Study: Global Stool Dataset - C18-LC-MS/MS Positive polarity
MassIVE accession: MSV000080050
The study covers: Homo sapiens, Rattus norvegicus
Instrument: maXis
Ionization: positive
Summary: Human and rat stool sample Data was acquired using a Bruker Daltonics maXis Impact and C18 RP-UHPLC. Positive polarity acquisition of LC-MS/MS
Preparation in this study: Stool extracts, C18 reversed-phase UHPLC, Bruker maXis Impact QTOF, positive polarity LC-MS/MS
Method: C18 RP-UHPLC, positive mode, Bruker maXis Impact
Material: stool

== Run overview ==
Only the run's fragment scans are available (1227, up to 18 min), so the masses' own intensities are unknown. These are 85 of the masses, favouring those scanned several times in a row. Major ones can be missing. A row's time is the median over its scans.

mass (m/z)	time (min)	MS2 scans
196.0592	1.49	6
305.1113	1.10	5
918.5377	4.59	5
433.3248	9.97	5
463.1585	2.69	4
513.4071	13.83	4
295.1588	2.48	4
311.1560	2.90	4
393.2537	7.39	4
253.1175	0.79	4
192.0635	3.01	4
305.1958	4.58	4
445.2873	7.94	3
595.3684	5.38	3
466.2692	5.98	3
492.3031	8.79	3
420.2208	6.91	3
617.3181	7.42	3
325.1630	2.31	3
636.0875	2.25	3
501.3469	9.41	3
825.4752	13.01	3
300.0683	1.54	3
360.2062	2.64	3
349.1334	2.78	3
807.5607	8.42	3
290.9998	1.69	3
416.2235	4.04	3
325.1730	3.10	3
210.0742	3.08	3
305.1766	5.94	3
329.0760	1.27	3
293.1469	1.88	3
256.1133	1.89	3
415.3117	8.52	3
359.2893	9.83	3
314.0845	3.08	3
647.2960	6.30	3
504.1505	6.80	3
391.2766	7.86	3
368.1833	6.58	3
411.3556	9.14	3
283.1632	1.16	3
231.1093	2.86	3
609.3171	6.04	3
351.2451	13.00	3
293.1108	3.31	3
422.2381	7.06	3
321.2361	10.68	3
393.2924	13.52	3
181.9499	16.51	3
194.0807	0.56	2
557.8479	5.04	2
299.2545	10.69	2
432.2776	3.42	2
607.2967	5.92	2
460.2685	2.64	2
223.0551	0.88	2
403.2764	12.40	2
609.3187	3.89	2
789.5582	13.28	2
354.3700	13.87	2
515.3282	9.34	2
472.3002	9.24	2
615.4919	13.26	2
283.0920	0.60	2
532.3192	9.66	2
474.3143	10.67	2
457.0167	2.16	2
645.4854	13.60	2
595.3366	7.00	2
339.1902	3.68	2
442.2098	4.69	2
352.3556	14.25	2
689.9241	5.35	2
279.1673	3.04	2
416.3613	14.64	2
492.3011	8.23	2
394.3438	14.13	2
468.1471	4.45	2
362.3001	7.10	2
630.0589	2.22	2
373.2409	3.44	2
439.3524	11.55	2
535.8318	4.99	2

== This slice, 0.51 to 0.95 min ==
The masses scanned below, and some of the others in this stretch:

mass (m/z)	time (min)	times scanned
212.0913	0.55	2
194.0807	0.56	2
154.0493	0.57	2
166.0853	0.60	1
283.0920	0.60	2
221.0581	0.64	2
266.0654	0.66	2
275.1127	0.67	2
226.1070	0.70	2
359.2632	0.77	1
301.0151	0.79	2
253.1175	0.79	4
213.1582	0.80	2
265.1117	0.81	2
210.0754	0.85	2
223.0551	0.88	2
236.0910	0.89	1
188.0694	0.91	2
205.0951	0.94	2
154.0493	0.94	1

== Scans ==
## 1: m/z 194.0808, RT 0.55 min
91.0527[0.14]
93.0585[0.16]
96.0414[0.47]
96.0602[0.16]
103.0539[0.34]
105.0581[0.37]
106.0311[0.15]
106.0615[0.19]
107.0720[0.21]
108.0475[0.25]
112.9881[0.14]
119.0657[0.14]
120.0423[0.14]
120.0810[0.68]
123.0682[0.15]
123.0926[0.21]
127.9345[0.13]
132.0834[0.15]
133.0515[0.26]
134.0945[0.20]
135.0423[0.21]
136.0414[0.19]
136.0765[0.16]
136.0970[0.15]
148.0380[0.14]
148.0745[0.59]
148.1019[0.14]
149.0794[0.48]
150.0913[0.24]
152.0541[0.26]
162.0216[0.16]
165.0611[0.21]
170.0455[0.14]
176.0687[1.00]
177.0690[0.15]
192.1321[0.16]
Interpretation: Ion C10H12NO3+, likely [M+H]+ of C10H11NO3; structure open.

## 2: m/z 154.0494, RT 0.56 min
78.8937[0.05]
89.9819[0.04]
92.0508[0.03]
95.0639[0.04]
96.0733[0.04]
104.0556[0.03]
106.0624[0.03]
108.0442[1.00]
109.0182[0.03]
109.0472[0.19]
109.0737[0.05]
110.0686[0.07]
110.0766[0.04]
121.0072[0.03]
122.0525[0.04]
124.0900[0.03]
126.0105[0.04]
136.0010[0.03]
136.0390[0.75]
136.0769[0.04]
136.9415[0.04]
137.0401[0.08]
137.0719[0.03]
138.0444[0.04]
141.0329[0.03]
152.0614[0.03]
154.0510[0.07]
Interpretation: Ion C7H8NO3+, likely [M+H]+ of C7H7NO3; structure open. A better scan would help confirm this.
Fragment ions: 154.0510: C7H8NO3+ precursor; 136.0390: C7H6NO2+ loss of H2O; 108.0442: C6H6NO+ loss of CH2O2

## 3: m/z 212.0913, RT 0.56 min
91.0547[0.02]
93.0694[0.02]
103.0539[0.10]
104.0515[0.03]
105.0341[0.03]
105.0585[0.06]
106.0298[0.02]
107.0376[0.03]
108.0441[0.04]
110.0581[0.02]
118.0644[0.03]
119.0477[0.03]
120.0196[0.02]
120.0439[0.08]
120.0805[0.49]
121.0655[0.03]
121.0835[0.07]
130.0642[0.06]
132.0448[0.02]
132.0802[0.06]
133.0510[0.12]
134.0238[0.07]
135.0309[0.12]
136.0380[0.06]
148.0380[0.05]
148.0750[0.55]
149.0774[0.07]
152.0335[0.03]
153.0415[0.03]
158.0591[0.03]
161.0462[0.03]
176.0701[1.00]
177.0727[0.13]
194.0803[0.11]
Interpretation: Ion C10H14NO4+, likely [M+H]+ of C10H13NO4; structure open. Likely class: Benzene and substituted derivatives.
Fragment ions: 194.0803: C10H12NO3+ loss of H2O; 176.0701: C10H10NO2+ loss of 2 H2O; 148.0750: C9H10NO+ loss of CH2O2 + H2O; 148.0380: C8H6NO2+; 136.0380: C7H6NO2+ loss of C3H8O2; 134.0238: C7H4NO2+; 132.0802: C9H10N+ loss of CH4O4; 130.0642: C9H8N+; 120.0805: C8H10N+ loss of C2H4O4; 120.0439: C7H6NO+ loss of C3H8O3; 103.0539: C8H7+
Candidates for C10H13NO4 [M+H]+, with the chance of each: 17% CC(O)CNc1cc(C(=O)O)ccc1O; 10% CC(O)CNc1c(O)cccc1C(=O)O; 7% CC(O)CNc1ccc(O)c(C(=O)O)c1 (in silico); 66% none of these

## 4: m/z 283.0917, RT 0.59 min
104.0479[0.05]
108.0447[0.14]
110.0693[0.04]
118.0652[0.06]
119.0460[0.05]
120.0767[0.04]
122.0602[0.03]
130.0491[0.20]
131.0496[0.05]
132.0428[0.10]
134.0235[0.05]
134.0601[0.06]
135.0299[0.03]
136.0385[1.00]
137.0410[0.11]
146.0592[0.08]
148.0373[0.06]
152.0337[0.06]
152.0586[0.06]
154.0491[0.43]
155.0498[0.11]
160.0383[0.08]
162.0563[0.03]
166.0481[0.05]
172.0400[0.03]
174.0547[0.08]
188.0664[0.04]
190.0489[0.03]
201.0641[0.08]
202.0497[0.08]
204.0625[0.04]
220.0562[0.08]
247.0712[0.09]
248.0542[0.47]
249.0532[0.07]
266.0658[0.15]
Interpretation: Ion C12H15N2O6+, likely [M+H]+ of C12H14N2O6; structure open. Likely class: Carboxylic acids and derivatives.
Fragment ions: 266.0658: C12H12NO6+ loss of NH3; 248.0542: C12H10NO5+ loss of H2O + NH3; 247.0712: C12H11N2O4+ loss of 2 H2O; 202.0497: C11H8NO3+; 201.0641: C11H9N2O2+; 174.0547: C10H8NO2+; 166.0481: C8H8NO3+; 160.0383: C9H6NO2+; 154.0491: C7H8NO3+; 152.0337: C7H6NO3+; 146.0592: C9H8NO+; 136.0385: C7H6NO2+; 134.0601: C8H8NO+; 134.0235: C7H4NO2+; 132.0428: C8H6NO+; 130.0491: C5H8NO3+; 119.0460: C3H7N2O3+; 118.0652: C8H8N+; 108.0447: C6H6NO+; 104.0479: C7H6N+

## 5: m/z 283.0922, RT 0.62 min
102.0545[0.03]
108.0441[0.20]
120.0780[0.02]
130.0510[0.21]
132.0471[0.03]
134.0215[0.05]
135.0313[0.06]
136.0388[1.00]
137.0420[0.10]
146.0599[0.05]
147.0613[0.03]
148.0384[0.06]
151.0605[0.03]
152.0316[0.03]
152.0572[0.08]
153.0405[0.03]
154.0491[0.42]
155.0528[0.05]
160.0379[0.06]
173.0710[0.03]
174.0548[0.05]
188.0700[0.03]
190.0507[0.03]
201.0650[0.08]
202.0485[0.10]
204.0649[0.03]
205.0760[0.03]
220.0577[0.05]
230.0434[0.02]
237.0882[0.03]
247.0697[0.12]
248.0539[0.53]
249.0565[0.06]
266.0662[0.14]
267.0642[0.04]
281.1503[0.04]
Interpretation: [M+H]+ of C12H14N2O6; best candidate, uncertain: NC(CCC(=O)Nc1ccc(O)c(C(=O)O)c1)C(=O)O. Likely class: Carboxylic acids and derivatives.
Fragment ions: 266.0662: C12H12NO6+ loss of NH3; 248.0539: C12H10NO5+ loss of H2O + NH3; 247.0697: C12H11N2O4+ loss of 2 H2O; 202.0485: C11H8NO3+; 201.0650: C11H9N2O2+; 174.0548: C10H8NO2+; 160.0379: C9H6NO2+; 154.0491: C7H8NO3+; 148.0384: C8H6NO2+; 146.0599: C9H8NO+; 136.0388: C7H6NO2+; 108.0441: C6H6NO+
Candidates for C12H14N2O6 [M+H]+, with the chance of each: 54% NC(CCC(=O)Nc1ccc(O)c(C(=O)O)c1)C(=O)O; 4% Nc1ccc(O)c(C(=O)O)c1C(=O)CCC(N)C(=O)O; 42% none of these

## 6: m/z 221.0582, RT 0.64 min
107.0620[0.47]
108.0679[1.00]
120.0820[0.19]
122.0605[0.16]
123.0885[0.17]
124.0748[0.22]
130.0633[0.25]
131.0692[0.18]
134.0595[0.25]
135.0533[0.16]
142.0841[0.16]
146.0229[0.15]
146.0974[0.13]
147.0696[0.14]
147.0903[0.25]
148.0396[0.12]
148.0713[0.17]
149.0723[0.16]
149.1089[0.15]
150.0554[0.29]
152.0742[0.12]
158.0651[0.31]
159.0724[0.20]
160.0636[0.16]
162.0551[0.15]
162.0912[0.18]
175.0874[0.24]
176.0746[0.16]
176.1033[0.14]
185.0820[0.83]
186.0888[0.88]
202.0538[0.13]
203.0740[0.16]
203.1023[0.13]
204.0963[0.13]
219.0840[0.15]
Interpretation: Tentative composition C10H10ClN4+. Some main peaks are unassigned, so the spectrum may be mixed.

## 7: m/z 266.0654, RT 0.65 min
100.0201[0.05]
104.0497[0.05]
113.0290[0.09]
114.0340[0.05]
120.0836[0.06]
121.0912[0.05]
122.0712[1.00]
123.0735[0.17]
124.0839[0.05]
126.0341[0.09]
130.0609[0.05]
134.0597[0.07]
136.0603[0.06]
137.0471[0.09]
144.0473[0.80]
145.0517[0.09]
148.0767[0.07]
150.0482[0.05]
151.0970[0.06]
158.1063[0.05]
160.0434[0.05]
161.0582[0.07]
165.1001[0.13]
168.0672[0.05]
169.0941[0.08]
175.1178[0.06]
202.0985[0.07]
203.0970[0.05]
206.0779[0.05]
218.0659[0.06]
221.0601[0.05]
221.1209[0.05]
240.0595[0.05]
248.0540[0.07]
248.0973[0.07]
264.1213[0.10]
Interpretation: Comes out with scan 5, and the two masses fit one molecule, C12H14N2O6, as [M+H]+ there and [M+H-NH3]+ here. So this ion is probably C12H12NO6+.

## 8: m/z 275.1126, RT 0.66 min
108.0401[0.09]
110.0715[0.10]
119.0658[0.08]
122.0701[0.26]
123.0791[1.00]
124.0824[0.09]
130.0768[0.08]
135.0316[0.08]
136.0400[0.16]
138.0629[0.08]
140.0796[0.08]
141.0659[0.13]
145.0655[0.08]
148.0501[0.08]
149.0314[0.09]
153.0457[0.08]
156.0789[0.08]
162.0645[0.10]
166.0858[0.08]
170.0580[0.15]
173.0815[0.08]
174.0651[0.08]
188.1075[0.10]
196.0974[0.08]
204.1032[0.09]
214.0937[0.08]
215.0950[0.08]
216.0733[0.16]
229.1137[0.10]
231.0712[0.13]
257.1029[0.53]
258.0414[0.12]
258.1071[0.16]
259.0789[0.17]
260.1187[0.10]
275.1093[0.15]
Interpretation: Tentative composition C13H15N4O3+. A better scan would help confirm this.
Fragment ions: 257.1029: C13H13N4O2+ loss of H2O; 188.1075: C12H14NO+ loss of CHN3O2; 174.0651: C9H8N3O+; 173.0815: C9H9N4+; 166.0858: C9H12NO2+; 162.0645: C8H8N3O+; 148.0501: C7H6N3O+; 145.0655: C10H9O+; 141.0659: C6H9N2O2+; 136.0400: C7H6NO2+; 122.0701: C6H8N3+; 110.0715: C5H8N3+

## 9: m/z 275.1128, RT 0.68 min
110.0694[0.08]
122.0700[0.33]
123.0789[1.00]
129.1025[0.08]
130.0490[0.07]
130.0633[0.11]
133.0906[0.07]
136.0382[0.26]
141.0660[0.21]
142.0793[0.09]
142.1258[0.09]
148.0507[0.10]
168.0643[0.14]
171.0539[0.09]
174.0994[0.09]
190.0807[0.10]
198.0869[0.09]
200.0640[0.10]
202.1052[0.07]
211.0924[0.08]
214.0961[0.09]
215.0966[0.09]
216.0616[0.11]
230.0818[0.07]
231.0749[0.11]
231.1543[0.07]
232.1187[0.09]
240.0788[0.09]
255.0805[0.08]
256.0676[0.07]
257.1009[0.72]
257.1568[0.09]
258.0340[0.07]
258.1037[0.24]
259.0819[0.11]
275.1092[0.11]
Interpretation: Ion C13H15N4O3+, likely [M+H]+ of C13H14N4O3; structure open. A better scan would help confirm this.
Fragment ions: 259.0819: C12H11N4O3+ loss of CH4; 257.1009: C13H13N4O2+ loss of H2O; 231.0749: C12H11N2O3+ loss of CH4N2; 214.0961: C12H12N3O+ loss of CH3NO2; 198.0869: C8H12N3O3+ loss of C5H3N; 171.0539: C10H7N2O+; 168.0643: C8H10NO3+; 148.0507: C7H6N3O+; 141.0660: C6H9N2O2+; 136.0382: C7H6NO2+; 130.0490: C5H8NO3+; 122.0700: C6H8N3+

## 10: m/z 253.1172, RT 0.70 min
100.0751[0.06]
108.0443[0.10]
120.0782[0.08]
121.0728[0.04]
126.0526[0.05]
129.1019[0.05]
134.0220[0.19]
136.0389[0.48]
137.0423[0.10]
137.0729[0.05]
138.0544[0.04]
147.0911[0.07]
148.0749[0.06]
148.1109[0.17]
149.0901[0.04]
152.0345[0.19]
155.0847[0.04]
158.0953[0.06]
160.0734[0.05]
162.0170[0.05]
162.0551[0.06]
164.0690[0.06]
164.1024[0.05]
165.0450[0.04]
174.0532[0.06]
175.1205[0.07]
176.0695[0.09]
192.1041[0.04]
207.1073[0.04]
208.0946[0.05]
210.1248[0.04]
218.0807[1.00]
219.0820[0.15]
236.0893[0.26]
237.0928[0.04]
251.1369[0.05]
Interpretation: Ion C12H17N2O4+, likely [M+H]+ of C12H16N2O4; structure open. Likely class: Benzene and substituted derivatives.
Fragment ions: 236.0893: C12H14NO4+ loss of NH3; 218.0807: C12H12NO3+ loss of H2O + NH3; 208.0946: C11H14NO3+ loss of CH3NO; 176.0695: C10H10NO2+ loss of C2H7NO2; 174.0532: C10H8NO2+; 164.0690: C9H10NO2+ loss of C3H7NO2; 162.0551: C9H8NO2+ loss of C3H9NO2; 158.0953: C11H12N+ loss of CH5NO4; 152.0345: C7H6NO3+; 148.1109: C10H14N+; 148.0749: C9H10NO+; 147.0911: C9H11N2+; 136.0389: C7H6NO2+; 134.0220: C7H4NO2+; 129.1019: C6H13N2O+; 108.0443: C6H6NO+; 100.0751: C5H10NO+
Candidates for C12H16N2O4 [M+H]+, with the chance of each: 50% 5-(5-aminopentanoylamino)-2-hydroxybenzoic acid, NCCCCC(=O)Nc1ccc(O)c(C(=O)O)c1; 4% 5-(4-aminopentanoylamino)-2-hydroxybenzoic acid, CC(N)CCC(=O)Nc1ccc(O)c(C(=O)O)c1; 46% none of these

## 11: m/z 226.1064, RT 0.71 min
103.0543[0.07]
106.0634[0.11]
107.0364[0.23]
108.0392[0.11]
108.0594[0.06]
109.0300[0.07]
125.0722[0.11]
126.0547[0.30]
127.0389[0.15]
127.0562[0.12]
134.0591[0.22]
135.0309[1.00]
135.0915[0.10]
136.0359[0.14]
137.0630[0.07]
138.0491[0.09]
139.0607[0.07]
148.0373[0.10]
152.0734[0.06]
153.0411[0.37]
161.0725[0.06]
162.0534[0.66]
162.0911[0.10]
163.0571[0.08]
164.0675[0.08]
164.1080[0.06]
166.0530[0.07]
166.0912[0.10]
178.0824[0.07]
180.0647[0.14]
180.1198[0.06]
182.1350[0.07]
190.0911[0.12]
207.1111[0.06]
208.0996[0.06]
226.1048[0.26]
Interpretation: Ion C11H16NO4+, likely [M+H]+ of C11H15NO4; structure open. Likely class: Benzene and substituted derivatives.
Fragment ions: 226.1048: C11H16NO4+ precursor; 180.0647: C9H10NO3+ loss of C2H6O; 164.1080: C10H14NO+ loss of CH2O3; 162.0911: C10H12NO+ loss of CH2O2 + H2O; 162.0534: C9H8NO2+; 134.0591: C8H8NO+ loss of C3H8O3; 127.0389: C6H7O3+ loss of C5H9NO; 126.0547: C6H8NO2+; 103.0543: C8H7+

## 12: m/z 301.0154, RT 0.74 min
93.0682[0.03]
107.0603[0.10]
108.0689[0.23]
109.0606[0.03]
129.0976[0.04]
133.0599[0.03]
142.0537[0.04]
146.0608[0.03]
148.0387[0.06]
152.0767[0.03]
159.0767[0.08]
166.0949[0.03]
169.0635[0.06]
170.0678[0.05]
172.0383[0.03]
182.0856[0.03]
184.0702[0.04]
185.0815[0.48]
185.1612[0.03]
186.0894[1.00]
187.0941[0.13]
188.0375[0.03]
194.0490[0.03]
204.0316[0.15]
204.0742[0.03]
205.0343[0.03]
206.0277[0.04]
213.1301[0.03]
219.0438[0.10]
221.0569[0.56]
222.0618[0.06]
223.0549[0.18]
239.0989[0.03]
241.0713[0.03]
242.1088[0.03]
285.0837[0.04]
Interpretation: Precursor loses SO3 to 221.0569. Tentative formulas, best first: C10H10ClN4O3S+, score 0.16. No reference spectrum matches.

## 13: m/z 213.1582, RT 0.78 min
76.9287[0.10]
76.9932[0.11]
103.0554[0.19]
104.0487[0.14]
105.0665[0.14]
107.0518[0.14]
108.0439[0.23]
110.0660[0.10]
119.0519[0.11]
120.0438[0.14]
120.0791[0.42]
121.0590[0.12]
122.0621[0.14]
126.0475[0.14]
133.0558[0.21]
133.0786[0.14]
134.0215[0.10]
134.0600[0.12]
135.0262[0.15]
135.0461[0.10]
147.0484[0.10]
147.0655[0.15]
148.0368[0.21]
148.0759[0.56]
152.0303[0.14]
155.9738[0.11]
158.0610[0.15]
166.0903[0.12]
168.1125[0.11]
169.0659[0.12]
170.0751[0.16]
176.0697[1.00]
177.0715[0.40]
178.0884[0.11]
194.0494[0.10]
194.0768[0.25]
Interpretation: Tentative composition C11H21N2O2+. A better scan would help confirm this. Some main peaks are unassigned, so the spectrum may be mixed.

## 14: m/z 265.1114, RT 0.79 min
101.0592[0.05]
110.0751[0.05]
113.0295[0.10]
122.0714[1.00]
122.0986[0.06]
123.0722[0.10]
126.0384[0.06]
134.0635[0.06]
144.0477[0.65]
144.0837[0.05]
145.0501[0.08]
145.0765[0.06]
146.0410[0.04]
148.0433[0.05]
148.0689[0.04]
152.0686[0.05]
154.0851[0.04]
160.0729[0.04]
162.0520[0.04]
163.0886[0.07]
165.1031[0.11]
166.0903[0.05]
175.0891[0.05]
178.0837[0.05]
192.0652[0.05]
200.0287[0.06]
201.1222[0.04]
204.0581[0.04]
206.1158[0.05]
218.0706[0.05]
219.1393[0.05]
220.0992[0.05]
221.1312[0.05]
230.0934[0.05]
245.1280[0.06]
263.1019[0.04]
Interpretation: The ion is C12H17N4OS+. Likely class: Diazines.
Fragment ions: 204.0581: C10H10N3S+ loss of C2H7NO; 165.1031: C9H13N2O+; 145.0765: C9H9N2+; 144.0837: C7H14NS+; 144.0477: C6H10NOS+; 134.0635: C5H12NOS+; 122.0714: C6H8N3+

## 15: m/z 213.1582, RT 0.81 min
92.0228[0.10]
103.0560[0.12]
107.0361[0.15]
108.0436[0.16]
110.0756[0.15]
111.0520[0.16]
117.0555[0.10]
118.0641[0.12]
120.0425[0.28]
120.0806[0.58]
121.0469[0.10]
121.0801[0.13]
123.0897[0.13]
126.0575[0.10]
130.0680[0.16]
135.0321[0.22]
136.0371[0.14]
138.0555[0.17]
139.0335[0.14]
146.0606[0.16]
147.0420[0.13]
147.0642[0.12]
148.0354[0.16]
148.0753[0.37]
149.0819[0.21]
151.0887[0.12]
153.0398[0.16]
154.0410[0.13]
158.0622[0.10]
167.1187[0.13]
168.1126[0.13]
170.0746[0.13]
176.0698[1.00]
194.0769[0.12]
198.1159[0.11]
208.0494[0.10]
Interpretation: Tentative composition C11H21N2O2+. A better scan would help confirm this. Some main peaks are unassigned, so the spectrum may be mixed.

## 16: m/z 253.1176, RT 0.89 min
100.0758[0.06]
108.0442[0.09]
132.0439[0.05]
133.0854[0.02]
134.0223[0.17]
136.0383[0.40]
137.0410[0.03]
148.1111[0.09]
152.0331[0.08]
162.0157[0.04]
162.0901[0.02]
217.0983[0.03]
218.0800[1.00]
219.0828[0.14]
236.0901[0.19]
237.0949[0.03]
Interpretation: [M+H]+ of C12H16N2O4; best candidate, uncertain: 5-(5-aminopentanoylamino)-2-hydroxybenzoic acid, NCCCCC(=O)Nc1ccc(O)c(C(=O)O)c1. Likely class: Benzene and substituted derivatives.
Fragment ions: 236.0901: C12H14NO4+ loss of NH3; 218.0800: C12H12NO3+ loss of H2O + NH3; 152.0331: C7H6NO3+; 148.1111: C10H14N+; 136.0383: C7H6NO2+; 134.0223: C7H4NO2+; 132.0439: C8H6NO+; 108.0442: C6H6NO+; 100.0758: C5H10NO+
Candidates for C12H16N2O4 [M+H]+, with the chance of each: 50% 5-(5-aminopentanoylamino)-2-hydroxybenzoic acid, NCCCCC(=O)Nc1ccc(O)c(C(=O)O)c1; 4% 5-(4-aminopentanoylamino)-2-hydroxybenzoic acid, CC(N)CCC(=O)Nc1ccc(O)c(C(=O)O)c1; 46% none of these

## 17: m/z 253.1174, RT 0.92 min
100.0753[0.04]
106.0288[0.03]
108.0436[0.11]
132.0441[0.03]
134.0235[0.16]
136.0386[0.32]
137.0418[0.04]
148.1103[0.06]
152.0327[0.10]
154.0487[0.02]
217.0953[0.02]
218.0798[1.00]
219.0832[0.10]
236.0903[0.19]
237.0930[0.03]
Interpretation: [M+H]+ of C12H16N2O4; best candidate, uncertain: 5-(5-aminopentanoylamino)-2-hydroxybenzoic acid, NCCCCC(=O)Nc1ccc(O)c(C(=O)O)c1. Likely class: Benzene and substituted derivatives.
Fragment ions: 236.0903: C12H14NO4+ loss of NH3; 218.0798: C12H12NO3+ loss of H2O + NH3; 152.0327: C7H6NO3+; 148.1103: C10H14N+; 136.0386: C7H6NO2+; 134.0235: C7H4NO2+; 108.0436: C6H6NO+; 100.0753: C5H10NO+
Candidates for C12H16N2O4 [M+H]+, with the chance of each: 51% 5-(5-aminopentanoylamino)-2-hydroxybenzoic acid, NCCCCC(=O)Nc1ccc(O)c(C(=O)O)c1; 4% 5-(4-aminopentanoylamino)-2-hydroxybenzoic acid, CC(N)CCC(=O)Nc1ccc(O)c(C(=O)O)c1; 45% none of these

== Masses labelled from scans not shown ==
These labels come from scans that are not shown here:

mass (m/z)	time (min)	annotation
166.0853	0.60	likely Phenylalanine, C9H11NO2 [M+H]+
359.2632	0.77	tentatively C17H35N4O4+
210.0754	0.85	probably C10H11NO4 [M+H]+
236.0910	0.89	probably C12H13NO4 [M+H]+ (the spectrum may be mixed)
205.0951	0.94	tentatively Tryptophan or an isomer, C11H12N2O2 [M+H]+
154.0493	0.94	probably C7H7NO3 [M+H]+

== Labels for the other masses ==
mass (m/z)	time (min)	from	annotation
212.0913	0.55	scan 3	probably C10H13NO4 [M+H]+
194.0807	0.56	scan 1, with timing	probably [M+H-H2O]+ of the molecule that gives 212.0913 (C10H13NO4)
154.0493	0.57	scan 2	probably C7H7NO3 [M+H]+
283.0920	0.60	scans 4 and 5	tentatively NC(CCC(=O)Nc1ccc(O)c(C(=O)O)c1)C(=O)O, C12H14N2O6 [M+H]+
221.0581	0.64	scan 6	tentatively C10H10ClN4+ (the spectrum may be mixed)
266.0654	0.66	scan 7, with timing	probably [M+H-NH3]+ of the molecule that gives 283.0920 (tentatively NC(CCC(=O)Nc1ccc(O)c(C(=O)O)c1)C(=O)O)
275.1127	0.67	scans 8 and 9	probably C13H14N4O3 [M+H]+
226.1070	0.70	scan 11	probably C11H15NO4 [M+H]+
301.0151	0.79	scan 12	not assigned
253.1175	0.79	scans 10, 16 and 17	tentatively 5-(5-aminopentanoylamino)-2-hydroxybenzoic acid, C12H16N2O4 [M+H]+
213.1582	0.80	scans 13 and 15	tentatively C11H21N2O2+ (the spectrum may be mixed)
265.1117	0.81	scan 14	C12H17N4OS+
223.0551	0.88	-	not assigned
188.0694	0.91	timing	probably [M+H-NH3]+ of the molecule that gives 205.0951 (tentatively Tryptophan or an isomer)

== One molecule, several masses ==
- At 0.55 min, 2 masses probably come from one molecule, C10H13NO4: 212.0913 [M+H]+ and 194.0807 [M+H-H2O]+.
- At 0.60 min, 2 masses probably come from one molecule, tentatively NC(CCC(=O)Nc1ccc(O)c(C(=O)O)c1)C(=O)O (C12H14N2O6): 283.0920 [M+H]+ and 266.0654 [M+H-NH3]+.
- At 0.94 min, 2 masses probably come from one molecule, tentatively Tryptophan or an isomer (C11H12N2O2): 205.0951 [M+H]+ and 188.0694 [M+H-NH3]+.